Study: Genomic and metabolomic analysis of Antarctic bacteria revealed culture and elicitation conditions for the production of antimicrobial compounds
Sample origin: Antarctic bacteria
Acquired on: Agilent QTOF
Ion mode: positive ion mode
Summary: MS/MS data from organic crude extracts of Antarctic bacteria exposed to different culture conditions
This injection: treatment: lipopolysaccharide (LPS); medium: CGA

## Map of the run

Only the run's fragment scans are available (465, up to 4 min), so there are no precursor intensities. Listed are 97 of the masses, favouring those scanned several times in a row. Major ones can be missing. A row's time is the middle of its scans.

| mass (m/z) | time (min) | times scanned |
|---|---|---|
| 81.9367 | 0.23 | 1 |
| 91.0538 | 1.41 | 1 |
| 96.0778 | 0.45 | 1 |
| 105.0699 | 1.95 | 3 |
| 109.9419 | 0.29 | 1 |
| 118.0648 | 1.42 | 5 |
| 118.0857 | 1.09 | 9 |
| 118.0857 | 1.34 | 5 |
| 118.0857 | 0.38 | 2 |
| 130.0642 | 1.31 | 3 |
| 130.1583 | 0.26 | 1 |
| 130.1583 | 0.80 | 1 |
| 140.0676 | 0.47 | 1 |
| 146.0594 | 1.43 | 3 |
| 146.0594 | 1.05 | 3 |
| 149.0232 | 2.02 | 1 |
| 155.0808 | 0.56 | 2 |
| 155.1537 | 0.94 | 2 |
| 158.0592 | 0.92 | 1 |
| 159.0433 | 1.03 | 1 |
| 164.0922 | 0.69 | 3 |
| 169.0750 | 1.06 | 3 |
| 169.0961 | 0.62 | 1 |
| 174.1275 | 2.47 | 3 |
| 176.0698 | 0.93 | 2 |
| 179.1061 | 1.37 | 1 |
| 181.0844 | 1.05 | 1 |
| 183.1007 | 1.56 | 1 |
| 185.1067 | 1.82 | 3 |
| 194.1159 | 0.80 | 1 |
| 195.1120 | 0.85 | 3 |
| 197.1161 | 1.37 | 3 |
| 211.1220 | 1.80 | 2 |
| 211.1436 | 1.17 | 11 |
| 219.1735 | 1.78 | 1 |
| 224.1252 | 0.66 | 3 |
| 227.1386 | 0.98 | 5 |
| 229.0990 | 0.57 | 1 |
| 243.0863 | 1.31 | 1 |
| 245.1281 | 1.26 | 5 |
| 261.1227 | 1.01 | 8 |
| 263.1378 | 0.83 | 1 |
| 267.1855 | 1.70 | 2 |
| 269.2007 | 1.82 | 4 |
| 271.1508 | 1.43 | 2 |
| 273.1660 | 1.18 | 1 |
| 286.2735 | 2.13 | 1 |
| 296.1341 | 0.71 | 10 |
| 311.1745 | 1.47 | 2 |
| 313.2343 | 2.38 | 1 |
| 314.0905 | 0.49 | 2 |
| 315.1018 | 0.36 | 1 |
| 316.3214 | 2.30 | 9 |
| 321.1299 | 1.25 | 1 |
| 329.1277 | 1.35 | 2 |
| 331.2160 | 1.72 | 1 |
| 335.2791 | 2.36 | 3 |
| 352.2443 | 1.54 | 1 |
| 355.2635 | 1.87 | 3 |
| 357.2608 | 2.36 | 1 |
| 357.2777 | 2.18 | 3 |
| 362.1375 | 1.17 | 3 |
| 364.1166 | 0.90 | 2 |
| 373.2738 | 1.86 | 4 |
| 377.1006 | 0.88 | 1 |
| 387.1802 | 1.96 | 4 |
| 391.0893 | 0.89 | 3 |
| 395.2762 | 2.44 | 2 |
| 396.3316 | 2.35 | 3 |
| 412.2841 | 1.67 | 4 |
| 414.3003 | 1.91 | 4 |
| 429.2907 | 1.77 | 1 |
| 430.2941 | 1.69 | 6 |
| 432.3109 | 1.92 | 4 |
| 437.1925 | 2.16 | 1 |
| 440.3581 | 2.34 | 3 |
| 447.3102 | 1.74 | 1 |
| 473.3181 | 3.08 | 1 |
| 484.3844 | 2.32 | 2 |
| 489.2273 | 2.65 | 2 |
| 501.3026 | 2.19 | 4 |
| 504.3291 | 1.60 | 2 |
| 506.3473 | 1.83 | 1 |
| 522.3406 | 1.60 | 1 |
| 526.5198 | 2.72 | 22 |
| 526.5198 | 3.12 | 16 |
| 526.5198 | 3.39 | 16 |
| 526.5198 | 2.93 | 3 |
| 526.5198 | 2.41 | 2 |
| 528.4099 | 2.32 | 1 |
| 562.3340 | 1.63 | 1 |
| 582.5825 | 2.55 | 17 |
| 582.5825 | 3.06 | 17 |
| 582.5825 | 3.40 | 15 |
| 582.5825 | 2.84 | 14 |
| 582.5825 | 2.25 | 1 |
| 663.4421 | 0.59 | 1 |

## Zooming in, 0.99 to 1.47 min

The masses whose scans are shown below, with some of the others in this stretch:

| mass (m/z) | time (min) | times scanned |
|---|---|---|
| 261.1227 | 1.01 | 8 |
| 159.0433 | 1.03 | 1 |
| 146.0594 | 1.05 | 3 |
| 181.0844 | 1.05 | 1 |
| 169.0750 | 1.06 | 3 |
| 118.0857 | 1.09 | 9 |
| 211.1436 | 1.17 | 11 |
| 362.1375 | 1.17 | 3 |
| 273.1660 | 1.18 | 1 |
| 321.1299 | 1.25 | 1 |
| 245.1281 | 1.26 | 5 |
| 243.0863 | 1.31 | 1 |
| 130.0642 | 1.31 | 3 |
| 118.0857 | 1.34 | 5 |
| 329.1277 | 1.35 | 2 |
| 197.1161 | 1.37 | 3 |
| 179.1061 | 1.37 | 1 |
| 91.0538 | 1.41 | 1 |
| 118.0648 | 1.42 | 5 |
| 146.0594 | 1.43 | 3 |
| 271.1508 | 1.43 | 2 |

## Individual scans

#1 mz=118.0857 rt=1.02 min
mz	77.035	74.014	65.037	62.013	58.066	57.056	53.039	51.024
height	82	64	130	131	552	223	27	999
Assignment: Tentative composition C5H12NO2+.
Annotated peaks: 51.024 C4H3+; 58.066 C3H8N+ loss of C2H4O2; 65.037 C5H5+ loss of 2 H2O + NH3

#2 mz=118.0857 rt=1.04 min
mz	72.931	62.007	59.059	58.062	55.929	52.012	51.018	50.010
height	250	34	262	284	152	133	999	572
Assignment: Ion formula C5H12NO2+; adduct and structure open. This scan alone may not settle the call. Much of the strong signal is not assigned to this ion.

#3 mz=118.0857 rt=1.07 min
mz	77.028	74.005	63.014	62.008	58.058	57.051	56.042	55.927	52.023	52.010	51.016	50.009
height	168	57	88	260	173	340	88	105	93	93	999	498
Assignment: Ion formula C5H12NO2+; adduct and structure open. This scan alone may not settle the call. Much of the strong signal is not assigned to this ion.

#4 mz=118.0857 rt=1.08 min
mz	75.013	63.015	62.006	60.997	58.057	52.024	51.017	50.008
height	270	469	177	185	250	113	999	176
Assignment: Ion formula C5H12NO2+; adduct and structure open. This scan alone may not settle the call. Much of the strong signal is not assigned to this ion.

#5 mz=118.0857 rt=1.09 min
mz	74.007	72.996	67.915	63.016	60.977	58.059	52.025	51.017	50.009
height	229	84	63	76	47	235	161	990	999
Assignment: Ion formula C5H12NO2+; adduct and structure open. This scan alone may not settle the call. Much of the strong signal is not assigned to this ion.

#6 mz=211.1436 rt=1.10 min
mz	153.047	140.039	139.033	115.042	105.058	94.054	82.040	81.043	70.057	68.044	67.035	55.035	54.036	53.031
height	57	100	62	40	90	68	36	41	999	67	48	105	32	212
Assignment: Tentative composition C11H19N2O2+. This scan alone may not settle the call. Much of the strong signal is not assigned to this ion.

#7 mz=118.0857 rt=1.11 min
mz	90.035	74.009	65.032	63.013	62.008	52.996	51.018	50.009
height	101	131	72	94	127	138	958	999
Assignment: Ion formula C5H12NO2+; adduct and structure open. This scan alone may not settle the call. Much of the strong signal is not assigned to this ion.

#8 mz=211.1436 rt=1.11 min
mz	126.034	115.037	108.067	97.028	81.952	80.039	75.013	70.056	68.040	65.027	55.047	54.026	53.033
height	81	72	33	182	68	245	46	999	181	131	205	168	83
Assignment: Tentative composition C11H19N2O2+. This scan alone may not settle the call. Much of the strong signal is not assigned to this ion.

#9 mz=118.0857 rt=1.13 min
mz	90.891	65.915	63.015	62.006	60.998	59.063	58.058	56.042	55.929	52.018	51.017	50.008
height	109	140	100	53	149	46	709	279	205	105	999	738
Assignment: Ion formula C5H12NO2+; adduct and structure open. This scan alone may not settle the call. Much of the strong signal is not assigned to this ion.

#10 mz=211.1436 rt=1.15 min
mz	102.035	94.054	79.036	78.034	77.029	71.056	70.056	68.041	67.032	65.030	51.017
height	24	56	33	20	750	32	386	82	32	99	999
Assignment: Tentative composition C11H19N2O2+. This scan alone may not settle the call. Much of the strong signal is not assigned to this ion.

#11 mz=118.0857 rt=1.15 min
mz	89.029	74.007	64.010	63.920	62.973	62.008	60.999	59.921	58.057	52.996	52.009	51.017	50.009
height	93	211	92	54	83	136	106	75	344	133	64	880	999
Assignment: Ion formula C5H12NO2+; adduct and structure open. This scan alone may not settle the call. Much of the strong signal is not assigned to this ion.

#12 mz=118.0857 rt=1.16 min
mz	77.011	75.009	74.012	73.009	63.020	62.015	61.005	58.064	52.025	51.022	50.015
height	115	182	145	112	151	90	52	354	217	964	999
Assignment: Tentative composition C5H12NO2+. Likely class: Carboxylic acids and derivatives.
Annotated peaks: 51.022 C4H3+; 58.064 C3H8N+ loss of C2H4O2

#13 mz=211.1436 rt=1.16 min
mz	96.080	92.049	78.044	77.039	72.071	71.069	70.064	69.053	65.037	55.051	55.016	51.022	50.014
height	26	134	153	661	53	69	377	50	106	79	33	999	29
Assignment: Likely formula C11H18N2O2 ([M+H]+, ion C11H19N2O2+).
Annotated peaks: 51.022 C4H3+; 65.037 C5H5+; 70.064 C4H8N+; 77.039 C6H5+; 92.049 C6H6N+

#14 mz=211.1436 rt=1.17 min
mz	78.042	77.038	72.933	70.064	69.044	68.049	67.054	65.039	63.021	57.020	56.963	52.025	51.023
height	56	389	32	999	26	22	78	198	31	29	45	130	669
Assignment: Likely formula C11H18N2O2 ([M+H]+, ion C11H19N2O2+).
Annotated peaks: 51.023 C4H3+; 65.039 C5H5+; 67.054 C5H7+; 70.064 C4H8N+; 77.038 C6H5+

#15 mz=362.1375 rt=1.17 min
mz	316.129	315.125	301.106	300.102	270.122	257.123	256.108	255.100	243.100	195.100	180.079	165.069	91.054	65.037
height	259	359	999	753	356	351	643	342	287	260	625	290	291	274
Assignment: Low-mass fragments fit 91.054 C7H7+. Often a marker: 91.054 (benzyl or tropylium); isomers are possible. Formula candidates: C14H24N3O6S+, score 0.35.

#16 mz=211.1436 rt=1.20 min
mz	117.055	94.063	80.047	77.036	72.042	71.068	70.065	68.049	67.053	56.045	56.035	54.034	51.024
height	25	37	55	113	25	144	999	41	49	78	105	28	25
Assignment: Tentatively Cyclo(proline-leucine), CC(C)CC1NC(=O)C2CCCN2C1=O or a related isomer (C11H18N2O2, [M+H]+). Likely class: Carboxylic acids and derivatives.
Annotated peaks: 67.053 C5H7+; 68.049 C4H6N+; 70.065 C4H8N+

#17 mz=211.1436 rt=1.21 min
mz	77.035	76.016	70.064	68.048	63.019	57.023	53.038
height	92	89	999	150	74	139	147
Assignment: Tentatively Cyclo(proline-leucine), CC(C)CC1NC(=O)C2CCCN2C1=O or a related isomer (C11H18N2O2, [M+H]+). Likely class: Carboxylic acids and derivatives.
Annotated peaks: 53.038 C4H5+; 68.048 C4H6N+; 70.064 C4H8N+

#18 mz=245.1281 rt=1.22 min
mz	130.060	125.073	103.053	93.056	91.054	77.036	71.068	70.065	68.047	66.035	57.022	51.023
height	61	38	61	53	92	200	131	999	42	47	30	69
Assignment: [M+H]+ of C14H16N2O2; probably cyclo(L-Phe-D-Pro), O=C1NC(Cc2ccccc2)C(=O)N2CCCC12 or a near isomer.
Annotated peaks: 51.023 C4H3+; 66.035 C4H4N+; 70.065 C4H8N+; 91.054 C7H7+; 103.053 C8H7+

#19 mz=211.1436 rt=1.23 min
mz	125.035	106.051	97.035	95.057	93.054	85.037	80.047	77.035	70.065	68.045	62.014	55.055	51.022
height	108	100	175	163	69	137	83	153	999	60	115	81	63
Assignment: Likely formula C11H18N2O2 ([M+H]+, ion C11H19N2O2+).
Annotated peaks: 51.022 C4H3+; 55.055 C4H7+; 70.065 C4H8N+; 125.035 C5H5N2O2+ loss of C6H14
Structure candidates for C11H18N2O2 [M+H]+, most likely first: Cyclo(proline-leucine), CC(C)CC1NC(=O)C2CCCN2C1=O (0.19); other (0.81)

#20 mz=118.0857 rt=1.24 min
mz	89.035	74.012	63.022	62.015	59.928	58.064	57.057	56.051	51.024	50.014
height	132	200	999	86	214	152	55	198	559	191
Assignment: Tentative composition C5H12NO2+.

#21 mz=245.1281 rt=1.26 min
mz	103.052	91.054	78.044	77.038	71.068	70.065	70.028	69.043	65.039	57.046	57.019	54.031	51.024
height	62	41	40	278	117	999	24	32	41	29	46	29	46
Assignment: [M+H]+ of C14H16N2O2; probably cyclo(L-Phe-D-Pro), O=C1NC(Cc2ccccc2)C(=O)N2CCCC12 or a near isomer.
Annotated peaks: 51.024 C4H3+; 65.039 C5H5+; 70.065 C4H8N+; 77.038 C6H5+; 91.054 C7H7+

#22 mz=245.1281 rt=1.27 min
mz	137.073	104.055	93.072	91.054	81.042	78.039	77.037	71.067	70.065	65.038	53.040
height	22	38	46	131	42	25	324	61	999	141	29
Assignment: Tentatively cyclo(L-Phe-D-Pro), O=C1NC(Cc2ccccc2)C(=O)N2CCCC12 or a related isomer (C14H16N2O2, [M+H]+).
Annotated peaks: 65.038 C5H5+; 70.065 C4H8N+; 77.037 C6H5+; 91.054 C7H7+

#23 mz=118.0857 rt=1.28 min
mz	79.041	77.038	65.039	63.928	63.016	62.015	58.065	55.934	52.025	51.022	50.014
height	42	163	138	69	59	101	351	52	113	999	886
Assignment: Tentative composition C5H12NO2+. Likely class: Carboxylic acids and derivatives.
Annotated peaks: 51.022 C4H3+; 58.065 C3H8N+ loss of C2H4O2; 65.039 C5H5+ loss of 2 H2O + NH3

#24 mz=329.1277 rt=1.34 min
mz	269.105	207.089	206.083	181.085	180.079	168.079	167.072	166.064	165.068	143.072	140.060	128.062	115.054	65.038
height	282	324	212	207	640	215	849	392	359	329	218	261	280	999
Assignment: Mass differences fit C2H4O2 to 269.105. Low-mass fragments fit 115.054 C9H7+.

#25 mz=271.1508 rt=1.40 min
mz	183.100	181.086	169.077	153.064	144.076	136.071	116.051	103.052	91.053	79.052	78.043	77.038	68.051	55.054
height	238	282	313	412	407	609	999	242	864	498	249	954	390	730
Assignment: Low-mass fragments fit 68.051 C4H6N+, 55.054 C4H7+.

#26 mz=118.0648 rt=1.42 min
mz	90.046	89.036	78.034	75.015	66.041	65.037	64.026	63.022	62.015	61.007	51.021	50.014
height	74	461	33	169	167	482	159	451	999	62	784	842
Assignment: Ion formula C8H8N+; adduct and structure open. Likely class: Indoles and derivatives.
Annotated peaks: 51.021 C4H3+ loss of C4H5N; 63.022 C5H3+ loss of C3H5N; 65.037 C5H5+ loss of C3H3N

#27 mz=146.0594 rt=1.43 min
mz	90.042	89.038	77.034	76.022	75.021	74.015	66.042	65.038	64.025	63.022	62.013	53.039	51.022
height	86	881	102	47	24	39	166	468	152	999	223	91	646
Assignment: Ion formula C9H8NO+; adduct and structure open. Likely class: Indoles and derivatives.
Annotated peaks: 51.022 C4H3+ loss of C5H5NO; 53.039 C4H5+ loss of C5H3NO; 63.022 C5H3+ loss of C4H5NO; 65.038 C5H5+ loss of C4H3NO; 89.038 C7H5+ loss of C2H3NO

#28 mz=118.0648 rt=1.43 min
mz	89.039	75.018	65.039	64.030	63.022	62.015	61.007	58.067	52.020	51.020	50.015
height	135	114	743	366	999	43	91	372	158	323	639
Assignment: Ion formula C8H8N+; adduct and structure open. Likely class: Indoles and derivatives.
Annotated peaks: 63.022 C5H3+ loss of C3H5N; 65.039 C5H5+ loss of C3H3N; 89.039 C7H5+ loss of CH3N

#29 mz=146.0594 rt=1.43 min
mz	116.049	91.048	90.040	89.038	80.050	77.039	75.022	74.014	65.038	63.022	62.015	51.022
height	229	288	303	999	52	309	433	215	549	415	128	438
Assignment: Ion formula C9H8NO+; adduct and structure open.
Annotated peaks: 51.022 C4H3+ loss of C5H5NO; 63.022 C5H3+ loss of C4H5NO; 65.038 C5H5+ loss of C4H3NO; 77.039 C6H5+ loss of C3H3NO; 80.050 C5H6N+ loss of C4H2O; 89.038 C7H5+ loss of C2H3NO; 116.049 C8H6N+ loss of CH2O

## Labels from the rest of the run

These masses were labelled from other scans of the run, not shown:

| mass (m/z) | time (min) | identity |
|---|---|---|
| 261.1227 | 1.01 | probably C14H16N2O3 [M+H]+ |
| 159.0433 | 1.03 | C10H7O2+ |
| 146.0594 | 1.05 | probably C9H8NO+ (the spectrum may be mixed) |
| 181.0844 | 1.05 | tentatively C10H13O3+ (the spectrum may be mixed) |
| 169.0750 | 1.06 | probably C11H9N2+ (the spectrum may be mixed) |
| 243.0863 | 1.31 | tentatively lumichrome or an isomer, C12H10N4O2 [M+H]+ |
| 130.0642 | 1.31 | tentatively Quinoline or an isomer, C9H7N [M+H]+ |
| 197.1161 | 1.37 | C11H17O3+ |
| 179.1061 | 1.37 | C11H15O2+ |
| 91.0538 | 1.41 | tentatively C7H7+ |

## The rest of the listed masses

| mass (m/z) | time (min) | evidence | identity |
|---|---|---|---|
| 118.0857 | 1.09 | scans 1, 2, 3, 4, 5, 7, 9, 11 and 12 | tentatively C5H12NO2+ |
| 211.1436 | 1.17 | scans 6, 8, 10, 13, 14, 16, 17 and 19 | tentatively Cyclo(proline-leucine) or an isomer, C11H18N2O2 [M+H]+ |
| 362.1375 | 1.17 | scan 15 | no label |
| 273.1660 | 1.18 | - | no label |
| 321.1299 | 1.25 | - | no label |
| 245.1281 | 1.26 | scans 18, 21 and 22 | likely cyclo(L-Phe-D-Pro) or an isomer, C14H16N2O2 [M+H]+ |
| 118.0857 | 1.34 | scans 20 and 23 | tentatively C5H12NO2+ |
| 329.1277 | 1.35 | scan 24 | no label |
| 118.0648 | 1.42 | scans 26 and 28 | C8H8N+ |
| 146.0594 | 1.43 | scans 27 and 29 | C9H8NO+ |
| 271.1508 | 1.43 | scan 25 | no label |